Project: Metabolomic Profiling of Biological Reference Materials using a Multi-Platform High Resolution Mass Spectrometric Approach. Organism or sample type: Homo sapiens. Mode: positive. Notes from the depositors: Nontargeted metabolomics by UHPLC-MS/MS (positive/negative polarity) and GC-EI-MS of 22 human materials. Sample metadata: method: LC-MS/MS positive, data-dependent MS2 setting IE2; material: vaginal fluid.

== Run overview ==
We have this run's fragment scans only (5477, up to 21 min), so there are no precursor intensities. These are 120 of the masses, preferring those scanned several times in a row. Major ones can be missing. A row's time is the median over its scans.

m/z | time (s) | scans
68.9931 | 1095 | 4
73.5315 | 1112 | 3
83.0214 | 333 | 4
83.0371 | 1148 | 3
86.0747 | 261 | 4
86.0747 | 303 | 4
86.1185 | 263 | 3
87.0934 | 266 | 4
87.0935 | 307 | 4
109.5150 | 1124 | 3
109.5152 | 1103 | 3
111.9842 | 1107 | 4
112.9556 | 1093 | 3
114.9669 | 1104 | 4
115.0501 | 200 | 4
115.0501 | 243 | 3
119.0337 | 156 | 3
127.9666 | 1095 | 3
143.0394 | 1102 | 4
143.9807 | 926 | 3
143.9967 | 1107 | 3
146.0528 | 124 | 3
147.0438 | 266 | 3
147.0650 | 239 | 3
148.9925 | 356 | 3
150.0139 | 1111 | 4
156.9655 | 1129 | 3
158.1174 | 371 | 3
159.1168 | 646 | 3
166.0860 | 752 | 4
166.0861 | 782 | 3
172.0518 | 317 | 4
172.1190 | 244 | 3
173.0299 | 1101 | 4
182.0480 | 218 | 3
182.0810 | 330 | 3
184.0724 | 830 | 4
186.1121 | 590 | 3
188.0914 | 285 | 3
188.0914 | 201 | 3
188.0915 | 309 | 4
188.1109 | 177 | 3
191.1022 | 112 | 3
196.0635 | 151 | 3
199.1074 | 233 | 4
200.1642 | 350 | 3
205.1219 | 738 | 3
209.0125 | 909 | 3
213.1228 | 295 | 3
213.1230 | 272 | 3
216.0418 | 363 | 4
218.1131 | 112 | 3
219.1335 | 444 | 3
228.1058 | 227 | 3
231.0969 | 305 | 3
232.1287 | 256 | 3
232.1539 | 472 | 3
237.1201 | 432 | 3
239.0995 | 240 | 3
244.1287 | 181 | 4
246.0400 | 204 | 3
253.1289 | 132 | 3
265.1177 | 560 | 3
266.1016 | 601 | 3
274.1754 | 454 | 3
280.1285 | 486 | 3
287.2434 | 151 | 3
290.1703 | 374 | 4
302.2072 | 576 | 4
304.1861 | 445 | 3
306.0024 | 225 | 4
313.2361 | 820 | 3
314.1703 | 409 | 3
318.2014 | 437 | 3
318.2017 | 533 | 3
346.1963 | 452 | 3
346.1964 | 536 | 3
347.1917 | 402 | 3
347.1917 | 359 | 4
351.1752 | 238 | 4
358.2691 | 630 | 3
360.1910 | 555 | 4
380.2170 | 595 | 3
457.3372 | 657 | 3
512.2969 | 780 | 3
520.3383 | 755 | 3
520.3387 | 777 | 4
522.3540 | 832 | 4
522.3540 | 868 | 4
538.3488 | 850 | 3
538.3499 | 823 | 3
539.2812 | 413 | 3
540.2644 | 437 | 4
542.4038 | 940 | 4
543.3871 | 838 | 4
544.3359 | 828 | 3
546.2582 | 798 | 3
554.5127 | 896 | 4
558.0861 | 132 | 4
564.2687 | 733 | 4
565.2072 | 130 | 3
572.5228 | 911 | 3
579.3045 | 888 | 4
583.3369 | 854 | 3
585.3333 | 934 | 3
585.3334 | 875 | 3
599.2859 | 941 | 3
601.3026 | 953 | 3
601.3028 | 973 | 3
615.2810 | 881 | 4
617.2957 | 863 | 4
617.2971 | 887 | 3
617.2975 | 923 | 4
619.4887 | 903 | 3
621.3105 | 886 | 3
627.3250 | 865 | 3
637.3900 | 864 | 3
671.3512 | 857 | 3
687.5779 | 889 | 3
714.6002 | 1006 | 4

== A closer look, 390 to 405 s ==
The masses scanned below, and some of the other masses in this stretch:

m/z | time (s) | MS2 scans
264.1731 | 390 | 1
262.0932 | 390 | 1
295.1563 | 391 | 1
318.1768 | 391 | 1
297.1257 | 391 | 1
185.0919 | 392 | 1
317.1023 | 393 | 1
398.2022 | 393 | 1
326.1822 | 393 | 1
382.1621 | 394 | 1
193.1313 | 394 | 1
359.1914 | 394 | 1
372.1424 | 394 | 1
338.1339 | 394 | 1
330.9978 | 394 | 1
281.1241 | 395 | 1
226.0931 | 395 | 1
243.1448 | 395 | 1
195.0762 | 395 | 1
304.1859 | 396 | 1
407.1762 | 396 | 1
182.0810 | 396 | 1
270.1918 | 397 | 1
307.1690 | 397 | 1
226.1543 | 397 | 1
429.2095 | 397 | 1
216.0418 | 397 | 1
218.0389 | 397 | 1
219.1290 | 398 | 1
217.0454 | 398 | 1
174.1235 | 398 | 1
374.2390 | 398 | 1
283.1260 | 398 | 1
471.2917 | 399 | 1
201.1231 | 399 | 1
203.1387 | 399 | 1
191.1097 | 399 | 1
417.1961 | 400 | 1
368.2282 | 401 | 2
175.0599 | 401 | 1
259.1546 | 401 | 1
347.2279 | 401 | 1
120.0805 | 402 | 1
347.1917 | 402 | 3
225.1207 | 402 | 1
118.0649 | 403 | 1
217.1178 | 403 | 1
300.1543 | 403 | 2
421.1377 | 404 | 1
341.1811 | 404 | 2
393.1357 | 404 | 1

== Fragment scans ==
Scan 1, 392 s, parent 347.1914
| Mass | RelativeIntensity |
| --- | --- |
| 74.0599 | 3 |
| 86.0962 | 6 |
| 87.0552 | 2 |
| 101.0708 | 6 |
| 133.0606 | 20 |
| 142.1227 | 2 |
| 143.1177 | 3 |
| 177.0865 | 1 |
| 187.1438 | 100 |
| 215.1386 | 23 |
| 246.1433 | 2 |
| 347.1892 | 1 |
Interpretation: C14H27N4O6+; most likely C14H26N4O6 as [M+H]+. No structure assigned. Estimated probability 0.98.
Peak formulas, by exact mass: m/z 86.0962 C5H12N+; m/z 101.0708 C4H9N2O+; m/z 133.0606 C4H9N2O3+; m/z 187.1438 C9H19N2O2+; m/z 215.1386 C10H19N2O3+; m/z 347.1892 C14H27N4O6+ precursor
Possible structures for C14H26N4O6 [M+H]+ (probability): Thr-Leu-Asn, CC(C)CC(NC(=O)C(N)C(C)O)C(=O)NC(CC(N)=O)C(=O)O (0.12); Thr-Ile-Asn, CCC(C)C(NC(=O)C(N)C(C)O)C(=O)NC(CC(N)=O)C(=O)O (0.03); not listed (0.85)

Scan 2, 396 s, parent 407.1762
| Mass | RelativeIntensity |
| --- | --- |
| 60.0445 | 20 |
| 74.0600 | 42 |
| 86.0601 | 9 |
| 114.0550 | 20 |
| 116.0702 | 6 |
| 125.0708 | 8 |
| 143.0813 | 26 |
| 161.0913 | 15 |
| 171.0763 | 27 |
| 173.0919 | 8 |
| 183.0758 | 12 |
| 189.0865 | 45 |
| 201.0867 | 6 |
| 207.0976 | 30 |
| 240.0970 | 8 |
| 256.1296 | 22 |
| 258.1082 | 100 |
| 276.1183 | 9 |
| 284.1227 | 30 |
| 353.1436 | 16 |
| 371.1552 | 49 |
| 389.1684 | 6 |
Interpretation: Best ion formula, uncertain: C15H27N4O9+. Estimated probability 0.85.
Peak formulas, by exact mass: m/z 60.0445 C2H6NO+; m/z 74.0600 C3H8NO+; m/z 86.0601 C4H8NO+; m/z 114.0550 C5H8NO2+; m/z 116.0702 C5H10NO2+; m/z 125.0708 C6H9N2O+; m/z 143.0813 C6H11N2O2+; m/z 161.0913 C6H13N2O3+; m/z 171.0763 C7H11N2O3+; m/z 173.0919 C7H13N2O3+; m/z 183.0758 C8H11N2O3+; m/z 189.0865 C7H13N2O4+; m/z 201.0867 C8H13N2O4+; m/z 207.0976 C7H15N2O5+; m/z 240.0970 C10H14N3O4+; m/z 256.1296 C11H18N3O4+; m/z 258.1082 C10H16N3O5+; m/z 276.1183 C10H18N3O6+; m/z 284.1227 C12H18N3O5+; m/z 371.1552 C15H23N4O7+ loss of 2 H2O

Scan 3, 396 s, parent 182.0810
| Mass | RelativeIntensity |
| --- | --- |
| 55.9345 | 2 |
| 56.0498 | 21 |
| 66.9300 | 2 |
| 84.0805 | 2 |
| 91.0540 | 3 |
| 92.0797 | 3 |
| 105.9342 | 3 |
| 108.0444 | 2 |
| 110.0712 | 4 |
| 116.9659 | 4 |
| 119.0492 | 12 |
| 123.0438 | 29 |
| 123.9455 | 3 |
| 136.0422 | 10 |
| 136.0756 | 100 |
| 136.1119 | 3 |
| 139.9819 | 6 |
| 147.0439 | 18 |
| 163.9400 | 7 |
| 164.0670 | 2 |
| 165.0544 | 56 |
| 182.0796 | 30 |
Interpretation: Putatively Tyrosine (C9H11NO3, [M+H]+): NC(Cc1ccc(O)cc1)C(=O)O Isomers are not excluded.
Peak formulas, by exact mass: m/z 91.0540 C7H7+ loss of C2H5NO3; m/z 119.0492 C8H7O+ loss of CH5NO2; m/z 123.0438 C7H7O2+ loss of C2H5NO; m/z 136.0756 C8H10NO+ loss of CH2O2; m/z 147.0439 C9H7O2+ loss of H2O + NH3; m/z 165.0544 C9H9O3+ loss of NH3; m/z 182.0796 C9H12NO3+ precursor

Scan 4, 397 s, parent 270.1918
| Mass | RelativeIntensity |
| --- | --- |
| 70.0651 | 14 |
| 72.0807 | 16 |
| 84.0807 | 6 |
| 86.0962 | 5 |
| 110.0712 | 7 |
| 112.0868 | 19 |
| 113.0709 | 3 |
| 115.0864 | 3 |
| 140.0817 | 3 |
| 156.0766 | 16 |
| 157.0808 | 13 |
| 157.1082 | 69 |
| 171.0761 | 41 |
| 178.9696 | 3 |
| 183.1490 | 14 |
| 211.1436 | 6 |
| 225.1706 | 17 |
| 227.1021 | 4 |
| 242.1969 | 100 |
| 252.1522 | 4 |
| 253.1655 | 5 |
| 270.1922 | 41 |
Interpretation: Best ion formula, uncertain: C12H24N5O2+. Estimated probability 0.83.
Peak formulas, by exact mass: m/z 70.0651 C4H8N+; m/z 72.0807 C4H10N+; m/z 84.0807 C5H10N+; m/z 86.0962 C5H12N+; m/z 110.0712 C5H8N3+; m/z 112.0868 C5H10N3+; m/z 156.0766 C6H10N3O2+; m/z 157.1082 C6H13N4O+; m/z 183.1490 C10H19N2O+ loss of C2H5N3O; m/z 211.1436 C11H19N2O2+ loss of CH5N3; m/z 225.1706 C11H21N4O+ loss of CH3NO; m/z 242.1969 C11H24N5O+ loss of CO; m/z 253.1655 C12H21N4O2+ loss of NH3; m/z 270.1922 C12H24N5O2+ precursor

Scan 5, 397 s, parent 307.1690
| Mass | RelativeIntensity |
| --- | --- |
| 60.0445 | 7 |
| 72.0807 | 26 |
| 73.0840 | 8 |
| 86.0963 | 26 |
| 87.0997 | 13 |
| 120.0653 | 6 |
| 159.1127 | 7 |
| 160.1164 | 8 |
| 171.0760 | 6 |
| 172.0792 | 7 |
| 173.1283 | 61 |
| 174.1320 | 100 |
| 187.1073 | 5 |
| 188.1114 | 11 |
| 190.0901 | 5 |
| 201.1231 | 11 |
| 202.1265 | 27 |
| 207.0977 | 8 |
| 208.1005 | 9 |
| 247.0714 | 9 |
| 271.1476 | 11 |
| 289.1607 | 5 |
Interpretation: Neutral losses: 2 H2O to 271.1476. Small ions: 173.1283 C8H17N2O2+, 159.1127 C7H15N2O2+, 120.0653 C4H10NO3+, 86.0963 C5H12N+, 72.0807 C4H10N+, 60.0445 C2H6NO+. Commonly read as 86.0963 (leucine or isoleucine immonium), though other structures fit. Formula: undetermined. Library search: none.

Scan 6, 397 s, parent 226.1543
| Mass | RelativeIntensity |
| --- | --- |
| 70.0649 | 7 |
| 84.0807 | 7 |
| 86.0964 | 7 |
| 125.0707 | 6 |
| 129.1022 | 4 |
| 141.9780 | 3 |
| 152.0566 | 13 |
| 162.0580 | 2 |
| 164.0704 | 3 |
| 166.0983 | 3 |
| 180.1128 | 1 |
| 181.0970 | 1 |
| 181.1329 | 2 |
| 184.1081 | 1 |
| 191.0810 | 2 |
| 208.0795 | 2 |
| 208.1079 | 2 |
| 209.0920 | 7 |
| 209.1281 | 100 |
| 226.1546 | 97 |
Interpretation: The ion is C11H20N3O2+. Estimated probability 0.97.
Peak formulas, by exact mass: m/z 70.0649 C4H8N+; m/z 84.0807 C5H10N+; m/z 86.0964 C5H12N+; m/z 125.0707 C6H9N2O+; m/z 209.1281 C11H17N2O2+ loss of NH3; m/z 226.1546 C11H20N3O2+ precursor
Possible structures for C11H19N3O2 [M+H]+ (probability): NCCCCC1NC(=O)C2CCCN2C1=O (0.17); not listed (0.83)

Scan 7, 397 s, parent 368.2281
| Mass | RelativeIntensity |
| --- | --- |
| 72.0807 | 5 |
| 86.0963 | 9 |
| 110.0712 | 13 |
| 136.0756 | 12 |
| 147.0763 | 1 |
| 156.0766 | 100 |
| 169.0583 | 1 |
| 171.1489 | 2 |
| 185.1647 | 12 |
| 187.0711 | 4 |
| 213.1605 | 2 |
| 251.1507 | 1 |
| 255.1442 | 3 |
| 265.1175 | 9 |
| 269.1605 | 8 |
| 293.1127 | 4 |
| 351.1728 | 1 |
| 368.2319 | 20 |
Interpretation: C17H30N5O4+; most likely C17H29N5O4 as [M+H]+. No structure assigned. Estimated probability 0.93. Likely class: Polypeptides.
Peak formulas, by exact mass: m/z 72.0807 C4H10N+; m/z 86.0963 C5H12N+; m/z 110.0712 C5H8N3+; m/z 136.0756 C8H10NO+; m/z 156.0766 C6H10N3O2+; m/z 185.1647 C10H21N2O+; m/z 187.0711 C7H11N2O4+; m/z 265.1175 C13H17N2O4+; m/z 269.1605 C12H21N4O3+ loss of C5H9NO; m/z 368.2319 C17H30N5O4+ precursor

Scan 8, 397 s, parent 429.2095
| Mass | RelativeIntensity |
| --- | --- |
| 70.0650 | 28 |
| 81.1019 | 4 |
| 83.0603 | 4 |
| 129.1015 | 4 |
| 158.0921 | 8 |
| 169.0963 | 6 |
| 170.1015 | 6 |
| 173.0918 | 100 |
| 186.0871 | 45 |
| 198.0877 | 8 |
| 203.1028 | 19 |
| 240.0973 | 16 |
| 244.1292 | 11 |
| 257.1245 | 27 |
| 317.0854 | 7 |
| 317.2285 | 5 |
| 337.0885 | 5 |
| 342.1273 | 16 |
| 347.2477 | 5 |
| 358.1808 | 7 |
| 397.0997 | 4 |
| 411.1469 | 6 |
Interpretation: Small ions: 173.0918 C7H13N2O3+, 158.0921 C6H12N3O2+, 70.0650 C4H8N+. Commonly read as 70.0650 (proline immonium), though other structures fit. Formula: undetermined. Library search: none.

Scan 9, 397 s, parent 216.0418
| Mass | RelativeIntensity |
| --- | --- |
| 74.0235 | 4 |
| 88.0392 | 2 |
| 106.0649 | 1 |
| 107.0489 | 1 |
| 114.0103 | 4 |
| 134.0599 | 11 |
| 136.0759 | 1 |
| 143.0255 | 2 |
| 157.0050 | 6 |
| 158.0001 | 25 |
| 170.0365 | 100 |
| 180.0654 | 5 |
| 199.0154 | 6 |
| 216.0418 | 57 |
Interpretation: Tentatively 3-Chlorotyrosine, NC(Cc1ccc(O)c(Cl)c1)C(=O)O (C9H10ClNO3, [M+H]+). Estimated probability 0.52. Likely class: Carboxylic acids and derivatives.
Peak formulas, by exact mass: m/z 134.0599 C8H8NO+ loss of CH3ClO2; m/z 157.0050 C7H6ClO2+ loss of C2H5NO; m/z 158.0001 C6H5ClNO2+ loss of C3H6O; m/z 170.0365 C8H9ClNO+ loss of CH2O2; m/z 180.0654 C9H10NO3+ loss of HCl; m/z 199.0154 C9H8ClO3+ loss of NH3; m/z 216.0418 C9H11ClNO3+ precursor
Possible structures for C9H10ClNO3 [M+H]+ (probability): 3-Chlorotyrosine, NC(Cc1ccc(O)c(Cl)c1)C(=O)O (0.52); not listed (0.48)

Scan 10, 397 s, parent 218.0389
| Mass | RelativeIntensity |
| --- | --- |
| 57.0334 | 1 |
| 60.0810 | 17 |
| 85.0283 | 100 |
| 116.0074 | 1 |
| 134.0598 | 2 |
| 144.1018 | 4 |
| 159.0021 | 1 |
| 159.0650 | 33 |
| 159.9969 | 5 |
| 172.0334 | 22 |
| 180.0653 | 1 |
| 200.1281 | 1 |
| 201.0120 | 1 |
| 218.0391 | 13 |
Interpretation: Best ion formula, uncertain: C9H11ClNO3+. The selected precursor is its M+2 isotope peak. Estimated probability 0.89.

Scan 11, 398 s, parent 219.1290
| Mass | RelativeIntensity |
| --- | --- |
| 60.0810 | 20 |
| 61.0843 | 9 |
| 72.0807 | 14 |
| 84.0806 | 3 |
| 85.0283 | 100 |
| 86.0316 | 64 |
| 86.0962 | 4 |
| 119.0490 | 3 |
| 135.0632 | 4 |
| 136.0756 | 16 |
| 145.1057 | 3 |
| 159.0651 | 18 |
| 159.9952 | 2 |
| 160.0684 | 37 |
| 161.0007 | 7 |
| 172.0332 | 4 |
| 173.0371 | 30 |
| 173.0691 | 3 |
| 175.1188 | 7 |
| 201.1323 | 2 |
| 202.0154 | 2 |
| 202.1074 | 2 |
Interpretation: Small ions: 72.0807 C4H10N+, 60.0810 C3H10N+. Formula: undetermined. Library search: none.

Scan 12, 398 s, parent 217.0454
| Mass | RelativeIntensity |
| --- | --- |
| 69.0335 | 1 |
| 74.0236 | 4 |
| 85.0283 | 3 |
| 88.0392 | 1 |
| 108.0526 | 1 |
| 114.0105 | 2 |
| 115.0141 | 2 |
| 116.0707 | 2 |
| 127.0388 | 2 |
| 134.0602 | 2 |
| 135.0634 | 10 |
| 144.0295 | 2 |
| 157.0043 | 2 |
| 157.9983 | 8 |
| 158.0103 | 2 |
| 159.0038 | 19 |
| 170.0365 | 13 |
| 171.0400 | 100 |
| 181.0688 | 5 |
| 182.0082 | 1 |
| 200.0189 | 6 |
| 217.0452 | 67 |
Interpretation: The ion is C9H11ClNO3+. The selected precursor is its M+1 isotope peak.

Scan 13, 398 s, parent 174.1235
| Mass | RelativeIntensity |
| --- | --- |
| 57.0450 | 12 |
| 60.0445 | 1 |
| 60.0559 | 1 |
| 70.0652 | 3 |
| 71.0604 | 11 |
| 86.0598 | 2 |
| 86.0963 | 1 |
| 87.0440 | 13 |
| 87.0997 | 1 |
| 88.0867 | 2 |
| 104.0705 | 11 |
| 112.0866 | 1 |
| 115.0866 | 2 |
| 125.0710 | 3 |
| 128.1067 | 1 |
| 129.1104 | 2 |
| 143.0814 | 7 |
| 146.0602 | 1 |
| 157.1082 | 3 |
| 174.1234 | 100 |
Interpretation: C7H16N3O2+; most likely C7H15N3O2 as [M+H]+. No structure assigned. Estimated probability 0.97.
Peak formulas, by exact mass: m/z 57.0450 C2H5N2+; m/z 60.0445 C2H6NO+; m/z 70.0652 C4H8N+; m/z 71.0604 C3H7N2+; m/z 86.0598 C4H8NO+ loss of C3H8N2O; m/z 86.0963 C5H12N+ loss of C2H4N2O2; m/z 87.0440 C4H7O2+ loss of C3H9N3; m/z 88.0867 C3H10N3+ loss of C4H6O2; m/z 104.0705 C4H10NO2+ loss of C3H6N2; m/z 112.0866 C5H10N3+ loss of C2H6O2; m/z 115.0866 C5H11N2O+ loss of C2H5NO; m/z 125.0710 C6H9N2O+; m/z 143.0814 C6H11N2O2+ loss of CH5N; m/z 174.1234 C7H16N3O2+ precursor
Possible structures for C7H15N3O2 [M+H]+ (probability): CN=C(NC)NCCCC(=O)O (in silico) (0.21); not listed (0.79)

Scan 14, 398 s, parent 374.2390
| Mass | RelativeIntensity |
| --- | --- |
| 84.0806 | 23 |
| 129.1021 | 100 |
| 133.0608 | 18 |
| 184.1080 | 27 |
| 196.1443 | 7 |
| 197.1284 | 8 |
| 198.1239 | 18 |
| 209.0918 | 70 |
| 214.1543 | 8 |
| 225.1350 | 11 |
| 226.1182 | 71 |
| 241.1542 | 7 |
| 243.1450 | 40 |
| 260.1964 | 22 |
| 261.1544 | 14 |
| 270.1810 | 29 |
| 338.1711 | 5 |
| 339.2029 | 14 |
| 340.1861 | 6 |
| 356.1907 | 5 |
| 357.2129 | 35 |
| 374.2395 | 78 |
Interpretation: [M+H]+ of C16H31N5O5; a weak lead is Leu-Lys-Asn, CC(C)CC(N)C(=O)NC(CCCCN)C(=O)NC(CC(N)=O)C(=O)O or something close to it. Estimated probability 0.51.
Peak formulas, by exact mass: m/z 84.0806 C5H10N+; m/z 129.1021 C6H13N2O+; m/z 133.0608 C4H9N2O3+; m/z 184.1080 C8H14N3O2+; m/z 196.1443 C10H18N3O+; m/z 197.1284 C10H17N2O2+; m/z 198.1239 C9H16N3O2+; m/z 214.1543 C10H20N3O2+; m/z 225.1350 C10H17N4O2+; m/z 226.1182 C10H16N3O3+; m/z 241.1542 C12H21N2O3+; m/z 243.1450 C10H19N4O3+; m/z 260.1964 C12H26N3O3+; m/z 261.1544 C10H21N4O4+; m/z 270.1810 C13H24N3O3+; m/z 339.2029 C16H27N4O4+ loss of H2O + NH3; m/z 357.2129 C16H29N4O5+ loss of NH3; m/z 374.2395 C16H32N5O5+ precursor

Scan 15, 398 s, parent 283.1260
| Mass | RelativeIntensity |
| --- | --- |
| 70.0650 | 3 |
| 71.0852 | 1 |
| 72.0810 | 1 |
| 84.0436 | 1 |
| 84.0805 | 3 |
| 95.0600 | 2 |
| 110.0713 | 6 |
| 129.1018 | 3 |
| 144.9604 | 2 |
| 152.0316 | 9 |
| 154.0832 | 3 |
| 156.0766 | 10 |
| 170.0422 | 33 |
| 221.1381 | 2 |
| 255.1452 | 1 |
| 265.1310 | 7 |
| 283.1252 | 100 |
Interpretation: Best ion formula, uncertain: C11H20N2NaO5+. Estimated probability 0.79.
Peak formulas, by exact mass: m/z 70.0650 C4H8N+; m/z 84.0805 C5H10N+; m/z 95.0600 C5H7N2+; m/z 129.1018 C6H13N2O+; m/z 152.0316 C5H7NNaO3+; m/z 154.0832 C6H13NNaO2+; m/z 170.0422 C5H9NNaO4+; m/z 283.1252 C11H20N2NaO5+ precursor

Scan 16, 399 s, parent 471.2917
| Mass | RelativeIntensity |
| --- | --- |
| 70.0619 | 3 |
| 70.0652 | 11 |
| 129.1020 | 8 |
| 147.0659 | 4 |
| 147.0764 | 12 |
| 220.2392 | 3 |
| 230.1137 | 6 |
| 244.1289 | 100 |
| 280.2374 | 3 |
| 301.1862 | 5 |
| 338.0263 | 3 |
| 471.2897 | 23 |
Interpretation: C21H39N6O6+; most likely C21H38N6O6 as [M+H]+. No structure assigned. Estimated probability 0.74.
Peak formulas, by exact mass: m/z 70.0652 C4H8N+; m/z 129.1020 C6H13N2O+; m/z 147.0764 C5H11N2O3+; m/z 230.1137 C9H16N3O4+; m/z 244.1289 C10H18N3O4+; m/z 301.1862 C13H25N4O4+; m/z 471.2897 C21H39N6O6+ precursor
Possible structures for C21H38N6O6 [M+H]+ (probability): CC(C)C(NC(=O)C(N)CCCCN)C(=O)N1CCCC1C(=O)NC(CCC(N)=O)C(=O)O (in silico) (0.18); not listed (0.82)

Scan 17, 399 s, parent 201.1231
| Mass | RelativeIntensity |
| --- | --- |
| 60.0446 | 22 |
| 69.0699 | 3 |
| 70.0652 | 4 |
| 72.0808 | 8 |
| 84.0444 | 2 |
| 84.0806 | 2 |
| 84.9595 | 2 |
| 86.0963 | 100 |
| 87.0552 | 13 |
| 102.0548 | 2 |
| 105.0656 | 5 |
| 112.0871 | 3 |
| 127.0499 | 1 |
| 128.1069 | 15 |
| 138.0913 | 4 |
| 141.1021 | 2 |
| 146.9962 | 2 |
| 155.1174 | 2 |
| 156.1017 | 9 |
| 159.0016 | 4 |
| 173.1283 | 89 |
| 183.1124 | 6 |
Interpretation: The ion is C9H17N2O3+. Possibly formed in the source. Estimated probability 1.00.
Peak formulas, by exact mass: m/z 60.0446 C2H6NO+; m/z 70.0652 C4H8N+; m/z 72.0808 C4H10N+; m/z 86.0963 C5H12N+; m/z 87.0552 C3H7N2O+; m/z 105.0656 C3H9N2O2+ loss of C6H8O; m/z 128.1069 C7H14NO+ loss of C2H3NO2; m/z 156.1017 C8H14NO2+ loss of CH3NO; m/z 173.1283 C8H17N2O2+ loss of CO; m/z 183.1124 C9H15N2O2+ loss of H2O

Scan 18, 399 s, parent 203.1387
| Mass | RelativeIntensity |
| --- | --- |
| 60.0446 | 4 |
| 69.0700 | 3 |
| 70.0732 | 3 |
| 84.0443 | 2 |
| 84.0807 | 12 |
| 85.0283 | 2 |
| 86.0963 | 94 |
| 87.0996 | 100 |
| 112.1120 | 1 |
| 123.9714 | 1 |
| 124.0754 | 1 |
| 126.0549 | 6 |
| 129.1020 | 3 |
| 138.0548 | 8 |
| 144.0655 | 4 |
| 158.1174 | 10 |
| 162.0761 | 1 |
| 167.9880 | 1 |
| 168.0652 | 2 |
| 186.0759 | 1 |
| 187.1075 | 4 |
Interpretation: C9H19N2O3+; most likely C9H18N2O3 as [M+H]+. No structure assigned. Estimated probability 0.93.
Peak formulas, by exact mass: m/z 60.0446 C2H6NO+; m/z 84.0807 C5H10N+; m/z 86.0963 C5H12N+; m/z 126.0549 C6H8NO2+; m/z 158.1174 C8H16NO2+ loss of CH3NO
Possible structures for C9H18N2O3 [M+H]+ (probability): Leu-ala, CC(C)CC(N)C(=O)NC(C)C(=O)O (0.21); H-ile-ala-oh, CCC(C)C(N)C(=O)NC(C)C(=O)O (0.06); not listed (0.73)

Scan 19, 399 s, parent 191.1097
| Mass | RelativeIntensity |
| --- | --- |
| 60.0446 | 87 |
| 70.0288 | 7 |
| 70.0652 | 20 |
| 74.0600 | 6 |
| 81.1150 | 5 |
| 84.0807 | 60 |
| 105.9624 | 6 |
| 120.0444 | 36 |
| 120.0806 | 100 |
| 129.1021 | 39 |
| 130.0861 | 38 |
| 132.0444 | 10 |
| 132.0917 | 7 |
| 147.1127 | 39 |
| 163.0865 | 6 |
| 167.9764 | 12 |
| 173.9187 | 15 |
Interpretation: Small ions: 129.1021 C6H13N2O+. Formula: undetermined. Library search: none.

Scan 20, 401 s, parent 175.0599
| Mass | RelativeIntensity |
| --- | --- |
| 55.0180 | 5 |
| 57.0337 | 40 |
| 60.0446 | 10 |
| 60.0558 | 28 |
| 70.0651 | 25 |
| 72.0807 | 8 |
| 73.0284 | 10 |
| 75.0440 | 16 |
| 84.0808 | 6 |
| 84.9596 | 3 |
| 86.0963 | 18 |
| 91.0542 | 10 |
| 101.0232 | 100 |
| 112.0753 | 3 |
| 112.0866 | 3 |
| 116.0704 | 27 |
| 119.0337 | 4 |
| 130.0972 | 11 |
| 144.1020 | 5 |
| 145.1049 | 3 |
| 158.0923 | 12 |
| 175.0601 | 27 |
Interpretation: Small ions: 101.0232 C4H5O3+, 75.0440 C3H7O2+, 73.0284 C3H5O2+, 70.0651 C4H8N+, 57.0337 C3H5O+, 55.0180 C3H3O+. Commonly read as 70.0651 (proline immonium), though other structures fit. Formula: undetermined. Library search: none.

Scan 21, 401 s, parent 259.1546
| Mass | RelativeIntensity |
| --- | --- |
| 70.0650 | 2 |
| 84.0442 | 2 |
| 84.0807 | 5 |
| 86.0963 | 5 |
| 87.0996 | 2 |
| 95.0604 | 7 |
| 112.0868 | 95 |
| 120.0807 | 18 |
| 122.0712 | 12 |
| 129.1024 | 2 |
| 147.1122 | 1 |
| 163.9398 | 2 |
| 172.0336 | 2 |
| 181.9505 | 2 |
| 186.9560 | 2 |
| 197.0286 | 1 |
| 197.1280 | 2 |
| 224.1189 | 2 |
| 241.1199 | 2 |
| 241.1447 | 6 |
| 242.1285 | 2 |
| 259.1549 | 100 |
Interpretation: Tentatively 2-amino-N-[2-(1H-imidazol-5-yl)ethyl]-3-phenylpropanamide, NC(Cc1ccccc1)C(=O)NCCc1cnc[nH]1 (C14H18N4O, [M+H]+). Estimated probability 0.65.
Peak formulas, by exact mass: m/z 84.0807 C5H10N+; m/z 86.0963 C5H12N+; m/z 95.0604 C5H7N2+; m/z 112.0868 C5H10N3+; m/z 120.0807 C8H10N+; m/z 122.0712 C6H8N3+; m/z 241.1447 C14H17N4+ loss of H2O; m/z 259.1549 C14H19N4O+ precursor
Possible structures for C14H18N4O [M+H]+ (probability): 2-amino-N-[2-(1H-imidazol-5-yl)ethyl]-3-phenylpropanamide, NC(Cc1ccccc1)C(=O)NCCc1cnc[nH]1 (0.65); O=C(CNCc1ccccc1)NCCc1cnc[nH]1 (in silico) (0.03); not listed (0.32)

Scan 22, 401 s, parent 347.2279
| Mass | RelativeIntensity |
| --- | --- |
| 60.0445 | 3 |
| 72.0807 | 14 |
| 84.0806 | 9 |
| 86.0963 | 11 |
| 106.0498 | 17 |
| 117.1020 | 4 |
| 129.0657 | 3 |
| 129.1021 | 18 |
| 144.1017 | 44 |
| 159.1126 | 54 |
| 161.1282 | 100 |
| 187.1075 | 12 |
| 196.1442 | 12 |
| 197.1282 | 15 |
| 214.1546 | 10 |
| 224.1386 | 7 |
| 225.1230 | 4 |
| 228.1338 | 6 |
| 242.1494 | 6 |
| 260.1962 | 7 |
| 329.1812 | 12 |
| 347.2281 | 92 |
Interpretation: C15H31N4O5+; most likely C15H30N4O5 as [M+H]+. No structure assigned. Estimated probability 0.97.
Peak formulas, by exact mass: m/z 72.0807 C4H10N+; m/z 84.0806 C5H10N+; m/z 86.0963 C5H12N+; m/z 106.0498 C3H8NO3+; m/z 129.1021 C6H13N2O+; m/z 144.1017 C7H14NO2+; m/z 159.1126 C7H15N2O2+; m/z 161.1282 C7H17N2O2+; m/z 187.1075 C8H15N2O3+; m/z 196.1442 C10H18N3O+; m/z 197.1282 C10H17N2O2+; m/z 214.1546 C10H20N3O2+; m/z 228.1338 C10H18N3O3+; m/z 242.1494 C11H20N3O3+; m/z 260.1962 C12H26N3O3+ loss of C3H5NO2; m/z 347.2281 C15H31N4O5+ precursor

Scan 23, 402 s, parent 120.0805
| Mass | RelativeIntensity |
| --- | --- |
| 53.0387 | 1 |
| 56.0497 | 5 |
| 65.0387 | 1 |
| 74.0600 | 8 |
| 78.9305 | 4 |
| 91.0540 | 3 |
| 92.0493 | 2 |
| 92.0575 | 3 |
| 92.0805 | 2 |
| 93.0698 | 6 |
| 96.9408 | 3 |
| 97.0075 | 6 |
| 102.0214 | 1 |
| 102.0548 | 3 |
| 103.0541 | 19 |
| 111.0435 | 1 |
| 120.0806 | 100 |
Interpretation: The ion is C8H10N+. Estimated probability 1.00.
Peak formulas, by exact mass: m/z 53.0387 C4H5+ loss of C4H5N; m/z 56.0497 C3H6N+ loss of C5H4; m/z 65.0387 C5H5+ loss of C3H5N; m/z 91.0540 C7H7+ loss of CH3N; m/z 92.0493 C6H6N+ loss of C2H4; m/z 93.0698 C7H9+ loss of HCN; m/z 103.0541 C8H7+ loss of NH3; m/z 120.0806 C8H10N+ precursor

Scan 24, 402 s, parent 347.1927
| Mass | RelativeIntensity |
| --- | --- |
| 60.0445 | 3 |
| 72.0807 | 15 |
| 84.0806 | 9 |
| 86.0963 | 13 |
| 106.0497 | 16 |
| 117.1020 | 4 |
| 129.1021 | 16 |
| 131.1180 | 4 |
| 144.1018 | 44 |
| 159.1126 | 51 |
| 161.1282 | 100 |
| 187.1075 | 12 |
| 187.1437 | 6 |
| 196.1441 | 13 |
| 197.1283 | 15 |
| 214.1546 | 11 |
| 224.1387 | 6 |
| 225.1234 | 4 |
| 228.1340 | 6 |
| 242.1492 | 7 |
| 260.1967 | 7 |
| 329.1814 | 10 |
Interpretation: C14H27N4O6+; most likely C14H26N4O6 as [M+H]+. No structure assigned. Estimated probability 0.97.
Peak formulas, by exact mass: m/z 72.0807 C4H10N+; m/z 84.0806 C5H10N+; m/z 86.0963 C5H12N+; m/z 106.0497 C3H8NO3+; m/z 129.1021 C6H13N2O+; m/z 144.1018 C7H14NO2+; m/z 159.1126 C7H15N2O2+; m/z 161.1282 C7H17N2O2+; m/z 187.1075 C8H15N2O3+; m/z 187.1437 C9H19N2O2+; m/z 196.1441 C10H18N3O+; m/z 197.1283 C10H17N2O2+; m/z 214.1546 C10H20N3O2+; m/z 224.1387 C11H18N3O2+; m/z 225.1234 C11H17N2O3+; m/z 228.1340 C10H18N3O3+; m/z 242.1492 C11H20N3O3+; m/z 260.1967 C12H26N3O3+ loss of C2HNO3; m/z 329.1814 C14H25N4O5+ loss of H2O

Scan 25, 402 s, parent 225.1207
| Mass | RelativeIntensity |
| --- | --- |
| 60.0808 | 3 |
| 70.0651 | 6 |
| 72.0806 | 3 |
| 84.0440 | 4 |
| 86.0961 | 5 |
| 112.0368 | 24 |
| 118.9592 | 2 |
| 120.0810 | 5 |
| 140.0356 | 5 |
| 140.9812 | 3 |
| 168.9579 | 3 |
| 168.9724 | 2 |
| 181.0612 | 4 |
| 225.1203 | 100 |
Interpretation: Appears at about the same time as scan 18, and together they fit one molecule, C9H18N2O3, as [M+H]+ there and [M+Na]+ here. That would make the ion C9H18N2NaO3+.
Peak formulas, by exact mass: m/z 60.0808 C3H10N+; m/z 70.0651 C4H8N+; m/z 72.0806 C4H10N+; m/z 84.0440 C4H6NO+; m/z 86.0961 C5H12N+; m/z 112.0368 C3H7NNaO2+; m/z 120.0810 C8H10N+; m/z 225.1203 C9H18N2NaO3+ precursor

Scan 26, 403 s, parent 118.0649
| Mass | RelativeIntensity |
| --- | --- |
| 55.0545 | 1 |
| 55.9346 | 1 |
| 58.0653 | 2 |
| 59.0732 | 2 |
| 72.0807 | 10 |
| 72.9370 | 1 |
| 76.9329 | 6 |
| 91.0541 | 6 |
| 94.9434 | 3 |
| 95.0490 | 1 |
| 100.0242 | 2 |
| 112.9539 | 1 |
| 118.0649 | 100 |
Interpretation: The ion is C8H8N+.

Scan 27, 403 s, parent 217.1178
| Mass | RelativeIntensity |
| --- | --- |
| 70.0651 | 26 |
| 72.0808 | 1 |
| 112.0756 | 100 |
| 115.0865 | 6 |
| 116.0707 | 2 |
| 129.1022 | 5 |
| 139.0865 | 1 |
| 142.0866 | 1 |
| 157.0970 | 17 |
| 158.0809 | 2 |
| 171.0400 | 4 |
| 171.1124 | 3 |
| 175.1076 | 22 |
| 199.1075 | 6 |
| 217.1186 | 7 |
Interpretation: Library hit: 2,5-Bis(acetylamino)pentanoic acid; C9H16N2O4; [M+H]+; CC(=O)NCCCC(NC(C)=O)C(=O)O. Regioisomers cannot be ruled out by MS2.
Peak formulas, by exact mass: m/z 70.0651 C4H8N+; m/z 72.0808 C4H10N+; m/z 112.0756 C6H10NO+; m/z 115.0865 C5H11N2O+; m/z 116.0707 C5H10NO2+; m/z 129.1022 C6H13N2O+ loss of C3H4O3; m/z 139.0865 C7H11N2O+ loss of C2H6O3; m/z 157.0970 C7H13N2O2+ loss of C2H4O2; m/z 158.0809 C7H12NO3+ loss of C2H5NO; m/z 171.1124 C8H15N2O2+ loss of CH2O2; m/z 175.1076 C7H15N2O3+ loss of C2H2O; m/z 199.1075 C9H15N2O3+ loss of H2O; m/z 217.1186 C9H17N2O4+ precursor

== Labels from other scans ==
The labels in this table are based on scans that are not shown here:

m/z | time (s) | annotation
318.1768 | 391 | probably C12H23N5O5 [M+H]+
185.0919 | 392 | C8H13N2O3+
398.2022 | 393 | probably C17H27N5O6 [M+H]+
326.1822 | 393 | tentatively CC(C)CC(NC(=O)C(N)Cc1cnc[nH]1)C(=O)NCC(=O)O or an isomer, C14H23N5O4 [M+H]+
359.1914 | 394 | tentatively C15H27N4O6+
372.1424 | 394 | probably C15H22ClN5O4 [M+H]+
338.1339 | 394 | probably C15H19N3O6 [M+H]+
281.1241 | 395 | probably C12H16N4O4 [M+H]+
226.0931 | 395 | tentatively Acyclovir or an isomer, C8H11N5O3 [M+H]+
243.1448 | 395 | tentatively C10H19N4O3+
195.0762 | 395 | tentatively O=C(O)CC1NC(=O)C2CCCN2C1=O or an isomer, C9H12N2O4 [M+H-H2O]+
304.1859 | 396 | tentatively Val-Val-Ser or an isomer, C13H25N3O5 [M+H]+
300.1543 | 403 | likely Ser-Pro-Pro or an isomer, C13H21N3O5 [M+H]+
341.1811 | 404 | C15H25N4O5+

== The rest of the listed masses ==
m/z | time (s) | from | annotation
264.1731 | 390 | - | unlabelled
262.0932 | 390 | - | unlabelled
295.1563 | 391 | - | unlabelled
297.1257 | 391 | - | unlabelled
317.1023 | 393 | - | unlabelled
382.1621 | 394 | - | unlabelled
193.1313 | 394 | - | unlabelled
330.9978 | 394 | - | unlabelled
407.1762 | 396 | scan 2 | tentatively C15H27N4O9+
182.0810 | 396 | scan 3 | putatively Tyrosine, C9H11NO3 [M+H]+
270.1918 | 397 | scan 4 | tentatively C12H24N5O2+
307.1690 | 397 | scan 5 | unlabelled
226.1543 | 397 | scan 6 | C11H20N3O2+
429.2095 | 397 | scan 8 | unlabelled
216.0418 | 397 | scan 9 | tentatively 3-Chlorotyrosine, C9H10ClNO3 [M+H]+
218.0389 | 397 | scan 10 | perhaps an isotope peak of C9H11ClNO3+
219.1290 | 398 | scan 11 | unlabelled
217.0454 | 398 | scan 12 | perhaps an isotope peak of C9H11ClNO3+
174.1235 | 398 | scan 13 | probably C7H15N3O2 [M+H]+
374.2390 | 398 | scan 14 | tentatively Leu-Lys-Asn or an isomer, C16H31N5O5 [M+H]+
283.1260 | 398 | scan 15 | tentatively C11H20N2NaO5+
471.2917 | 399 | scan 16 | probably C21H38N6O6 [M+H]+
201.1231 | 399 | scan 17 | C9H17N2O3+
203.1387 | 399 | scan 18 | probably C9H18N2O3 [M+H]+
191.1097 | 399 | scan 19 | unlabelled
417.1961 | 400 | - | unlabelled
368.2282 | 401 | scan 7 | probably C17H29N5O4 [M+H]+
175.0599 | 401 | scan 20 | unlabelled
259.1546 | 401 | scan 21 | tentatively 2-amino-N-[2-(1H-imidazol-5-yl)ethyl]-3-phenylpropanamide, C14H18N4O [M+H]+
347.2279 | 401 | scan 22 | probably C15H30N4O5 [M+H]+
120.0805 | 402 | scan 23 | C8H10N+
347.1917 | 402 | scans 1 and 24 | probably C14H26N4O6 [M+H]+
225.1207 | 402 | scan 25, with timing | probably [M+Na]+ of the molecule that gives 203.1387 (C9H18N2O3)
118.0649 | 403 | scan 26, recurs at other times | probably C8H8N+ (perhaps background, or a peak's tail)
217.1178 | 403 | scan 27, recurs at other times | putatively 2,5-Bis(acetylamino)pentanoic acid, C9H16N2O4 [M+H]+ (perhaps background, or a peak's tail)
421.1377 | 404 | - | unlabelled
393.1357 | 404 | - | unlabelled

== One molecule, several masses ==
- At 399 s, 2 masses probably come from one molecule, C9H18N2O3: 203.1387 [M+H]+ and 225.1207 [M+Na]+.